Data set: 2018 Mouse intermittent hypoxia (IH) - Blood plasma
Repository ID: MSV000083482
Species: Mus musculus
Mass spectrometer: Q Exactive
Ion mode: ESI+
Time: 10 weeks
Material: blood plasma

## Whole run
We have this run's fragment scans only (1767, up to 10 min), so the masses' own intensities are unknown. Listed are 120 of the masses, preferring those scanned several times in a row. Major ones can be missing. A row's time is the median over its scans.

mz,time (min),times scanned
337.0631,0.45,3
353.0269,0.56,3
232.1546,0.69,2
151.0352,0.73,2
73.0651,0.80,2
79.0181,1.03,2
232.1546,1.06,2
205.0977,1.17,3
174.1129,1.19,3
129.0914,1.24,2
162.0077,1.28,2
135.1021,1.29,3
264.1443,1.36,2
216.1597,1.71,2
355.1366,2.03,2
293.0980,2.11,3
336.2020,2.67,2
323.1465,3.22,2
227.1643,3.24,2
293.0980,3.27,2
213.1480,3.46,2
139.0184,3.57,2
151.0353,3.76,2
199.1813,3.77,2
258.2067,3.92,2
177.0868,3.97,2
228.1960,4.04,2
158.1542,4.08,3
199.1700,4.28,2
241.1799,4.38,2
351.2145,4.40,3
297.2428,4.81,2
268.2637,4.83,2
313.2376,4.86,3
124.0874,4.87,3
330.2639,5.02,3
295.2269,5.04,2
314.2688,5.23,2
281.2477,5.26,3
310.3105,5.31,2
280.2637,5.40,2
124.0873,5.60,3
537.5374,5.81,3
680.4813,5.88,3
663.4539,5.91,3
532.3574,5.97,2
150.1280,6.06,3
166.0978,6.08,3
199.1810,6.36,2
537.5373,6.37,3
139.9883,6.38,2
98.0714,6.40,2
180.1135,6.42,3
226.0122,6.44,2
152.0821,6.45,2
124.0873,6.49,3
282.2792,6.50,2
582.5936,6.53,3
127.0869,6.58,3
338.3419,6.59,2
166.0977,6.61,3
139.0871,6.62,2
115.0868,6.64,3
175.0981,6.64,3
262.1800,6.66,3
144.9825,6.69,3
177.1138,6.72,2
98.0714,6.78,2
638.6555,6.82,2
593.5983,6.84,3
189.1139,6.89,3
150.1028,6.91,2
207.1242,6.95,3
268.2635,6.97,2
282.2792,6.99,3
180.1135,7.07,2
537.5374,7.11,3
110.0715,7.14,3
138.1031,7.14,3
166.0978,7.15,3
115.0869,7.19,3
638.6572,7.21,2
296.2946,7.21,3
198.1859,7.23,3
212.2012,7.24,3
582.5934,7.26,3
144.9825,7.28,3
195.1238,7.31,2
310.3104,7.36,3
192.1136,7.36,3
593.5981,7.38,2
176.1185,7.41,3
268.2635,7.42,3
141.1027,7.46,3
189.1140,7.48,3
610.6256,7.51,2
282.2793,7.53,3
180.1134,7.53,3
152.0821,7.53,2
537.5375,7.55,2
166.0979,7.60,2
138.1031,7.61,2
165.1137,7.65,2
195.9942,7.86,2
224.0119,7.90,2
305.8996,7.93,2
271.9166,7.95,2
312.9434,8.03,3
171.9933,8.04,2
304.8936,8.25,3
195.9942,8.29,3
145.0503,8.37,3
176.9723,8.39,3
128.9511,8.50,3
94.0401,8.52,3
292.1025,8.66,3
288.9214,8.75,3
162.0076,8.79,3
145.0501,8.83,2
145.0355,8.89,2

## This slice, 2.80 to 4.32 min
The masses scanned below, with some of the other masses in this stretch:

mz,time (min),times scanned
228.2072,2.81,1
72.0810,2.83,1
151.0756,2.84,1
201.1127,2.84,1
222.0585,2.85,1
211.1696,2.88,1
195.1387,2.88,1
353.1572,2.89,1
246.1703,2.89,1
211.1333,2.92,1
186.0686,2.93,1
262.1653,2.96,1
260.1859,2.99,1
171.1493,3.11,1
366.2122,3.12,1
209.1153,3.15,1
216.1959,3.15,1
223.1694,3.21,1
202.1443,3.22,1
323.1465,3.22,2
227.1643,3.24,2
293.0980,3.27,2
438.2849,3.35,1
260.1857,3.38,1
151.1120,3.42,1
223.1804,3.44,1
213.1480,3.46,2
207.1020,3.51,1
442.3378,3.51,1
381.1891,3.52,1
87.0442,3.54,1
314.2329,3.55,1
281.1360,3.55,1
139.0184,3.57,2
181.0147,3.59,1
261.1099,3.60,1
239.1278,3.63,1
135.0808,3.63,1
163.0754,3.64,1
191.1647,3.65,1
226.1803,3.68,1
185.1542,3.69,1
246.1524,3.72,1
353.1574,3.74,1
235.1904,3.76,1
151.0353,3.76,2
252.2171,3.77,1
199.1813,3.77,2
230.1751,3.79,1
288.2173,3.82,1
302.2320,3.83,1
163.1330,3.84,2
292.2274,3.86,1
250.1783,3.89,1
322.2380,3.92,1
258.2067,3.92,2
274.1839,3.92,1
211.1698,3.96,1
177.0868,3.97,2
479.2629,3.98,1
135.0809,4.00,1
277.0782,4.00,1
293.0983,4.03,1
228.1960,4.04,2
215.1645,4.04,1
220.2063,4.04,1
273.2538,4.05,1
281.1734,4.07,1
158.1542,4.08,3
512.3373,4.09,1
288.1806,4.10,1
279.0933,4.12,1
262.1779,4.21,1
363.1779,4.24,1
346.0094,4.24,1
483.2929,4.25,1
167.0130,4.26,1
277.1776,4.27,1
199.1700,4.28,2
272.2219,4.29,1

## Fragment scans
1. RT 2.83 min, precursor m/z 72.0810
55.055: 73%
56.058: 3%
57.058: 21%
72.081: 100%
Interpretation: Neutral losses: NH3 to 55.055. Ion formula C4H10N+; adduct and structure open. (p = 1.00)

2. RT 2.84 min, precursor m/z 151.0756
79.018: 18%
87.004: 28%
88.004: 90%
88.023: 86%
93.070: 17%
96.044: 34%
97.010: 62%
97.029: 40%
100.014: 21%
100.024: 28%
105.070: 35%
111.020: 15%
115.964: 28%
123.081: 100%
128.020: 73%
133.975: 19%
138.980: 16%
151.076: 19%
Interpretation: Neutral losses: CO to 123.081, CH2O2 to 105.070. Tentative composition C9H11O2+. Much of the strong signal is not assigned to this ion.

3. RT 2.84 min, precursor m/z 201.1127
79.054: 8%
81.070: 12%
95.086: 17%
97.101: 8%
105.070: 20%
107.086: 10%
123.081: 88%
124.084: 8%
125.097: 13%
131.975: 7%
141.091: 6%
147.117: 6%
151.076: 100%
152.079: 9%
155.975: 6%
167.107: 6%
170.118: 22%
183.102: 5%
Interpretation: C10H17O4+; most likely C10H16O4 as [M+H]+. No structure assigned. (p = 0.89).
Chance of each structure for C10H16O4 [M+H]+:
- 13% COC(=O)C1C(CC=O)CC(O)C1C
- 5% COC(=O)C1CC2CCC1C(O)C2O
- 4% 2-(4-methoxycarbonylcyclohexyl)acetic acid, COC(=O)C1CCC(CC(=O)O)CC1
- 3% methyl 5-(5-oxooxolan-2-yl)pentanoate, COC(=O)CCCCC1CCC(=O)O1
- 75% not listed

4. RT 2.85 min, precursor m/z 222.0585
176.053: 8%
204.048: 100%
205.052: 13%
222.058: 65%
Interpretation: Neutral losses: H2O to 204.048. C11H12NO2S+; most likely C11H11NO2S as [M+H]+. No structure assigned. (p = 0.88)

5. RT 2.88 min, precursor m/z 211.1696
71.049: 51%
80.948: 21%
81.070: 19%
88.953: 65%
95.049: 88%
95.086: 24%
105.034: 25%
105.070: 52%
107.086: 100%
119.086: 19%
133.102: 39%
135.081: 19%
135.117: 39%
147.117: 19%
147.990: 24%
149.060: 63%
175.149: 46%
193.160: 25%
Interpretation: Neutral losses: H2O to 193.160, 2 H2O to 175.149. C13H23O2+; most likely C13H22O2 as [M+H]+. No structure assigned. (p = 0.88)

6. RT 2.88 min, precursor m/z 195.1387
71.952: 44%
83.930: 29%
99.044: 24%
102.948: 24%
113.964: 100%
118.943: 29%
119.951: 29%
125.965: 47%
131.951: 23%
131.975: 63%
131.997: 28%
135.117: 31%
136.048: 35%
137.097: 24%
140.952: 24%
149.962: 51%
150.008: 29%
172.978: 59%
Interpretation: Neutral losses: C2H4O2 to 135.117. Ion formula C12H19O2+; adduct and structure open. This scan alone may not settle the call. Much of the strong signal is not assigned to this ion.

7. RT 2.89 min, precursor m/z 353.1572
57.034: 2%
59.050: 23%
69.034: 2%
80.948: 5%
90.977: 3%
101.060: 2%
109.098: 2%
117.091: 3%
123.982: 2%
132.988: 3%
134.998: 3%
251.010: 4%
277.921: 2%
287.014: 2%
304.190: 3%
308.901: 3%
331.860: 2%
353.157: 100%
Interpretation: Fragments with one fitting formula: 117.091 C6H13O2+, 101.060 C5H9O2+, 69.034 C4H5O+, 59.050 C3H7O+, 57.034 C3H5O+. No formula scored well. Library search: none.

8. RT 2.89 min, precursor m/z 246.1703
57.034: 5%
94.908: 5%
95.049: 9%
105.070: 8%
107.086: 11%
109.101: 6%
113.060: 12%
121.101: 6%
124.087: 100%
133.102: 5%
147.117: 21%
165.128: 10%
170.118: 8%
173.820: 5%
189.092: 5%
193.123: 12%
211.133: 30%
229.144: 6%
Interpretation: Neutral losses: H2O + NH3 to 211.133. C12H24NO4+; most likely C12H20O4 as [M+NH4]+. No structure assigned.

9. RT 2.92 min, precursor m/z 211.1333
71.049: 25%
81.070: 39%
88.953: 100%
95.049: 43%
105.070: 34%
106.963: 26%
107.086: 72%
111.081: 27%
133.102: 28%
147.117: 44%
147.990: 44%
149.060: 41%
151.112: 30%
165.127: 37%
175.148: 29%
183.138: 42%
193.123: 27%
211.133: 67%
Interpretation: Neutral losses: CO to 183.138, CH2O2 to 165.127, C2H4O2 to 151.112, CH2O2 + H2O to 147.117. C12H19O3+; most likely C12H18O3 as [M+H]+. No structure assigned. (p = 0.85).
Chance of each structure for C12H18O3 [M+H]+:
- 20% Jasmonic acid, CCC=CCC1C(=O)CCC1CC(=O)O
- 80% not listed

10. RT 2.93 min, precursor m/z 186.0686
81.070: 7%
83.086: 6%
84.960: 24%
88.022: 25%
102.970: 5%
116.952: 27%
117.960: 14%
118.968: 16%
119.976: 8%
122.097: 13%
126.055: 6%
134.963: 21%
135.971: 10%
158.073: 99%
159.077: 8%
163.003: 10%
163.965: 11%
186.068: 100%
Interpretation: Neutral losses: CO to 158.073. Fragments with one fitting formula: 122.097 C8H12N+, 83.086 C6H11+, 81.070 C6H9+. No formula scored well. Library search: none.

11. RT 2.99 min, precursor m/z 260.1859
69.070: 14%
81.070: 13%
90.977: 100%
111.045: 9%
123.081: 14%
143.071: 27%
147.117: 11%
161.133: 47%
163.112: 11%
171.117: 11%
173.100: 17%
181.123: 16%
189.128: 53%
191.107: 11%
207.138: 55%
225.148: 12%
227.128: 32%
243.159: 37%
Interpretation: Neutral losses: NH3 to 243.159, H2O + NH3 to 225.148. C13H26NO4+; most likely C13H22O4 as [M+NH4]+. No structure assigned. (p = 0.94)

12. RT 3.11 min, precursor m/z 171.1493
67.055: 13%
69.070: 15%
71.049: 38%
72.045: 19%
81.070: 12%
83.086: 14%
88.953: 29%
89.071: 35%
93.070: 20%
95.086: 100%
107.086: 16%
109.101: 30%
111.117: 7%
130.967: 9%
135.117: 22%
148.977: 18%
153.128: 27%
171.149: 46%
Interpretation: Tentatively 3-Cyclohexyl-1,1-dimethylurea, CN(C)C(=O)NC1CCCCC1 or a related isomer (C9H18N2O, [M+H]+). (p = 0.51).
Chance of each structure for C9H18N2O [M+H]+:
- 30% 3-Cyclohexyl-1,1-dimethylurea, CN(C)C(=O)NC1CCCCC1
- 70% not listed

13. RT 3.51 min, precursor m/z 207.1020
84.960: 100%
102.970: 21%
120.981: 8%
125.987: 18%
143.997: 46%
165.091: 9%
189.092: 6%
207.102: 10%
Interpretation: Probably not a sample metabolite as such: calcium adduct ion, CaC6H19N2O3+. (p = 0.75)

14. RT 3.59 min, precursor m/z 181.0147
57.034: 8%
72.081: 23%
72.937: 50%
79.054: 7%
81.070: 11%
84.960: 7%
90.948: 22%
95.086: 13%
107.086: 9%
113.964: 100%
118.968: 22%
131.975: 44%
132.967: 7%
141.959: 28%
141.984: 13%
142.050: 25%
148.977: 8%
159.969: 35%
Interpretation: Likely inorganic or metal-containing ion. (p = 0.80)

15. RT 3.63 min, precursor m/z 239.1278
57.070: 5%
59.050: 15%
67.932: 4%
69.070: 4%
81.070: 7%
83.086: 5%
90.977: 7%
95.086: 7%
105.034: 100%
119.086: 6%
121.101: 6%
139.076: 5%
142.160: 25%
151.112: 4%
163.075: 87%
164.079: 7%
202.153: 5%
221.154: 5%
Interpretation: C13H19O4+; most likely C13H18O4 as [M+H]+. No structure assigned. (p = 0.80) Likely class: Benzene and substituted derivatives.

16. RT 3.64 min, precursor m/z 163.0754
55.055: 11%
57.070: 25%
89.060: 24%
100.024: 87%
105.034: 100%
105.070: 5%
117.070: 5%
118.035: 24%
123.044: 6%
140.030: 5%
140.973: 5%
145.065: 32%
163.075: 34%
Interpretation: Neutral losses: H2O to 145.065. Ion formula C10H11O2+; adduct and structure open.

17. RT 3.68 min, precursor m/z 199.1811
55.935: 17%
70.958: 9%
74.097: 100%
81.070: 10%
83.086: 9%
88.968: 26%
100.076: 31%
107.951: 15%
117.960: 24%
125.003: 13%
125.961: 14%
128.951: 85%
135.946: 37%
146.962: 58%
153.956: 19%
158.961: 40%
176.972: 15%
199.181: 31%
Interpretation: Tentative composition C11H23N2O+. This spectrum alone may not be enough to confirm it. Much of the strong signal is not assigned to this ion.

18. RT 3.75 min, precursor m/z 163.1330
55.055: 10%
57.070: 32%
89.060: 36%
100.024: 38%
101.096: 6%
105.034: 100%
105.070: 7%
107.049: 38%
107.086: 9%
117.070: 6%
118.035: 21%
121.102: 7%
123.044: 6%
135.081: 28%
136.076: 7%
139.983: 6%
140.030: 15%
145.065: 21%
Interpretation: C8H19O3+; most likely C8H18O3 as [M+H]+. No structure assigned. Much of the strong signal is not assigned to this ion.

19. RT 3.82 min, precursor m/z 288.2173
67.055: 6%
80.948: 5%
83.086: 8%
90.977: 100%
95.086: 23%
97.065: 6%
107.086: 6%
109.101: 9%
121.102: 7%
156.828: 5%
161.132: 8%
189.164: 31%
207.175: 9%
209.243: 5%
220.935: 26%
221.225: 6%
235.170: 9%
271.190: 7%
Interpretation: Tentative composition C15H30NO4+. Much of the strong signal is not assigned to this ion.

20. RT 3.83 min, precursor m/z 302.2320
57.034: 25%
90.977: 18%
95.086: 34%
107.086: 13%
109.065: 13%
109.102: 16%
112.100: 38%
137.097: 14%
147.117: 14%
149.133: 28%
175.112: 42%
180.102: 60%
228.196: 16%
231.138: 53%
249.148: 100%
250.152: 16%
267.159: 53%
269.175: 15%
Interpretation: Fragments with one fitting formula: 109.102 C8H13+, 95.086 C7H11+, 57.034 C3H5O+. No formula scored well. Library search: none.

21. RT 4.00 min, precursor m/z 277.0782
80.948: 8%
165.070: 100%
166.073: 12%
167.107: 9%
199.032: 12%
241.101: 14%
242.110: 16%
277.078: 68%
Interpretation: Neutral losses: HCl to 241.101, C6H6 to 199.032. Ranked ion formulas (unconfirmed): C19H14Cl+ 0.89. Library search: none.

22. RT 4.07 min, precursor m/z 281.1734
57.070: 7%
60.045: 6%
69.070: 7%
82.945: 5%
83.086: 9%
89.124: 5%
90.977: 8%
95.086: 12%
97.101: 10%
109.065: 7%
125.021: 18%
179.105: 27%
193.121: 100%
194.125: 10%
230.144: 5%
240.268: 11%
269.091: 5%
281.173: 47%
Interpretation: C14H26NaO4+; most likely C14H26O4 as [M+Na]+. No structure assigned. (p = 0.85)

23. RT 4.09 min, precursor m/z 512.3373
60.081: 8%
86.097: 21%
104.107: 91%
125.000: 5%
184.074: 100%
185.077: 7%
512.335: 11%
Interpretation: Tentatively the lipid LPC 16:0;O (C24H50NO8P, [M+H]+). (p = 0.99)

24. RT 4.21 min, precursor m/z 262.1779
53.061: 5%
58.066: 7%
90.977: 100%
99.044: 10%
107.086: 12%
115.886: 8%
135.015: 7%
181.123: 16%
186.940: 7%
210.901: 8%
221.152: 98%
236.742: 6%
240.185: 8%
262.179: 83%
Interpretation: Ion formula C14H25NNaO2+; adduct and structure open. This ion alone may not settle the call. (p = 0.96)

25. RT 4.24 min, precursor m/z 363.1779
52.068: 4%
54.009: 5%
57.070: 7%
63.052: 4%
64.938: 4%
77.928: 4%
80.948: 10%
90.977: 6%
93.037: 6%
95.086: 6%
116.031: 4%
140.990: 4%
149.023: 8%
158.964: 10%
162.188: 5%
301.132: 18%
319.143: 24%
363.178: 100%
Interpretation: Fragments with one fitting formula: 95.086 C7H11+, 57.070 C4H9+. No formula scored well. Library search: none.

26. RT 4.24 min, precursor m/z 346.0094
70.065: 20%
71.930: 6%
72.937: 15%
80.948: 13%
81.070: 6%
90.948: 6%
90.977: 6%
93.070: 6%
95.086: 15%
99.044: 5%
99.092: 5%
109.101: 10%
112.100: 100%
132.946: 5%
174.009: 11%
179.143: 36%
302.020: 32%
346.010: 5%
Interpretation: Probably not a sample metabolite as such: iron adduct ion, FeC10H14N2O8+. (p = 0.70)

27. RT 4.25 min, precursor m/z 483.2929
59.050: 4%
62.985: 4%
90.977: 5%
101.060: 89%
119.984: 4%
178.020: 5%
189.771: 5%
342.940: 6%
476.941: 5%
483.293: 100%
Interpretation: Tentative composition C24H44NaO8+. (p = 0.51) Likely class: Fatty Acyls.

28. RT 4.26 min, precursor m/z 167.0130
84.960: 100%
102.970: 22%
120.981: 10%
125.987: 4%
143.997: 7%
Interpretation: Likely inorganic or metal-containing ion. (p = 0.80)

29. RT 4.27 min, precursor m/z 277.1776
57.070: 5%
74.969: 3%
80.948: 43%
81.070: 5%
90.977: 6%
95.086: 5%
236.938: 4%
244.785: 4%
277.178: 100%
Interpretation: Tentative composition C15H26NaO3+.

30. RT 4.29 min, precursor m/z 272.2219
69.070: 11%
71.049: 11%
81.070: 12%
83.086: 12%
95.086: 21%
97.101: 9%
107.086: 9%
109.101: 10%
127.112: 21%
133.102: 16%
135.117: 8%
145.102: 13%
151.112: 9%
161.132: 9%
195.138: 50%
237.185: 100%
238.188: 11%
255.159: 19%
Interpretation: Neutral losses: H2O + NH3 to 237.185. C15H30NO3+; most likely C15H26O3 as [M+NH4]+. No structure assigned. (p = 0.74)

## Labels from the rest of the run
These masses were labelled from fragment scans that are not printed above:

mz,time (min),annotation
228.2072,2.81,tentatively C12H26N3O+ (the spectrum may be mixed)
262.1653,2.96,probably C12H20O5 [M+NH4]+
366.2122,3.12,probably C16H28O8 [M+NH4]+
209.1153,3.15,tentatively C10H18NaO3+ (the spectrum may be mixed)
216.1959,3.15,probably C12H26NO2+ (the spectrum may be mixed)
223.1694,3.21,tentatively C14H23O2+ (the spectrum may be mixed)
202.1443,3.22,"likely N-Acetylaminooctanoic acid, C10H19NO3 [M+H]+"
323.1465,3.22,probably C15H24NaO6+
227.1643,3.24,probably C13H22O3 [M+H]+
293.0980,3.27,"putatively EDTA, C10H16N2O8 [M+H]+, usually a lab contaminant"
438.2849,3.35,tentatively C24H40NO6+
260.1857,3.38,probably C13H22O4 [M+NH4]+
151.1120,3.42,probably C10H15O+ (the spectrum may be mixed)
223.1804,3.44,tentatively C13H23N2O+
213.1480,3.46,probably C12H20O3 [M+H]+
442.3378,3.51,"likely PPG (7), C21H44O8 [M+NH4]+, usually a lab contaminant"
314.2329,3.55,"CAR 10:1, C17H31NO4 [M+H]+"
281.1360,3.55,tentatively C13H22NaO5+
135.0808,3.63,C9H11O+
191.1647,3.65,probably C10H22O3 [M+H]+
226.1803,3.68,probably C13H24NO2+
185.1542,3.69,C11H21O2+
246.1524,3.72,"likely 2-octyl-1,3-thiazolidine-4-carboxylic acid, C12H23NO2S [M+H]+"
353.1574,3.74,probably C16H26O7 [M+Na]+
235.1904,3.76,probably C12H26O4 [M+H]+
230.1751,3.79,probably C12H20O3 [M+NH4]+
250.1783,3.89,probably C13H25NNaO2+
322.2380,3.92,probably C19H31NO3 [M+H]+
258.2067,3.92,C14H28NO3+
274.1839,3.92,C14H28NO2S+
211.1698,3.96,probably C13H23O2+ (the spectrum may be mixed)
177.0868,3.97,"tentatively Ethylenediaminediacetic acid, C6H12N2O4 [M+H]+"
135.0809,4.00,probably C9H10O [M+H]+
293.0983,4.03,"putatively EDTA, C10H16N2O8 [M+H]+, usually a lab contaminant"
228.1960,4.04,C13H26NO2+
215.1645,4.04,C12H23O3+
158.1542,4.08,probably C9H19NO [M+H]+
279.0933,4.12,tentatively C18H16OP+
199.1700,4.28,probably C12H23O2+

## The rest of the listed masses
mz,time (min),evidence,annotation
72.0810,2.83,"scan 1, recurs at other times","C4H10N+ (perhaps background, or a peak's tail)"
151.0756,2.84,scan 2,tentatively C9H11O2+ (the spectrum may be mixed)
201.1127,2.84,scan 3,probably C10H16O4 [M+H]+
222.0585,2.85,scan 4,probably C11H11NO2S [M+H]+
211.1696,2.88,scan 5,probably C13H22O2 [M+H]+
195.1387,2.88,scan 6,probably C12H19O2+ (the spectrum may be mixed)
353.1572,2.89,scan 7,unknown
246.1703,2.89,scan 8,probably C12H20O4 [M+NH4]+
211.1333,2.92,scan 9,probably C12H18O3 [M+H]+
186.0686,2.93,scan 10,unknown
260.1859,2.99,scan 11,probably C13H22O4 [M+NH4]+
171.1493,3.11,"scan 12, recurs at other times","tentatively 3-Cyclohexyl-1,1-dimethylurea or an isomer, C9H18N2O [M+H]+ (perhaps background, or a peak's tail)"
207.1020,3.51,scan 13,probably a calcium adduct ion
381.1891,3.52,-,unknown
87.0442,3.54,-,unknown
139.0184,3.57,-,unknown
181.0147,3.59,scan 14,probably an inorganic or metal-containing ion
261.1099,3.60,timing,probably [M+Na]+ of the molecule that gives 239.1278 (C13H18O4)
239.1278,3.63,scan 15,probably C13H18O4 [M+H]+
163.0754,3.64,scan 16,probably C10H11O2+
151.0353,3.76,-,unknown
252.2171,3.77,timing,probably [M+NH4]+ of the molecule that gives 235.1904 (C12H26O4)
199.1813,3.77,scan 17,tentatively C11H23N2O+ (the spectrum may be mixed)
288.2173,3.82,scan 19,tentatively C15H30NO4+ (the spectrum may be mixed)
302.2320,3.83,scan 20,unknown
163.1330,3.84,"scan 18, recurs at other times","probably C8H18O3 [M+H]+ (the spectrum may be mixed) (perhaps background, or a peak's tail)"
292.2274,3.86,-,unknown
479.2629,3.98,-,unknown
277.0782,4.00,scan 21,unknown
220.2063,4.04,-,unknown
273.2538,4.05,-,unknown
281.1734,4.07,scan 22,probably C14H26O4 [M+Na]+
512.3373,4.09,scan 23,"tentatively LPC 16:0;O, C24H50NO8P [M+H]+"
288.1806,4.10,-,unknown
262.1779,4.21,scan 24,probably C14H25NNaO2+
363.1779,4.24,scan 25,unknown
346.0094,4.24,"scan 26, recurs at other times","probably an iron adduct ion (perhaps background, or a peak's tail)"
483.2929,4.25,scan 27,tentatively C24H44NaO8+
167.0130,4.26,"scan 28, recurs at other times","probably an inorganic or metal-containing ion (perhaps background, or a peak's tail)"
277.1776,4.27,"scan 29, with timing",probably [M+Na]+ of the molecule that gives 272.2219 (C15H26O3)
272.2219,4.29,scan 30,probably C15H26O3 [M+NH4]+

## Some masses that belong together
- At 3.63 min, 2 masses probably come from one molecule, C13H18O4: 239.1278 [M+H]+ and 261.1099 [M+Na]+.
- At 3.76 min, 2 masses probably come from one molecule, C12H26O4: 235.1904 [M+H]+ and 252.2171 [M+NH4]+.
- At 4.29 min, 2 masses probably come from one molecule, C15H26O3: 272.2219 [M+NH4]+ and 277.1776 [M+Na]+.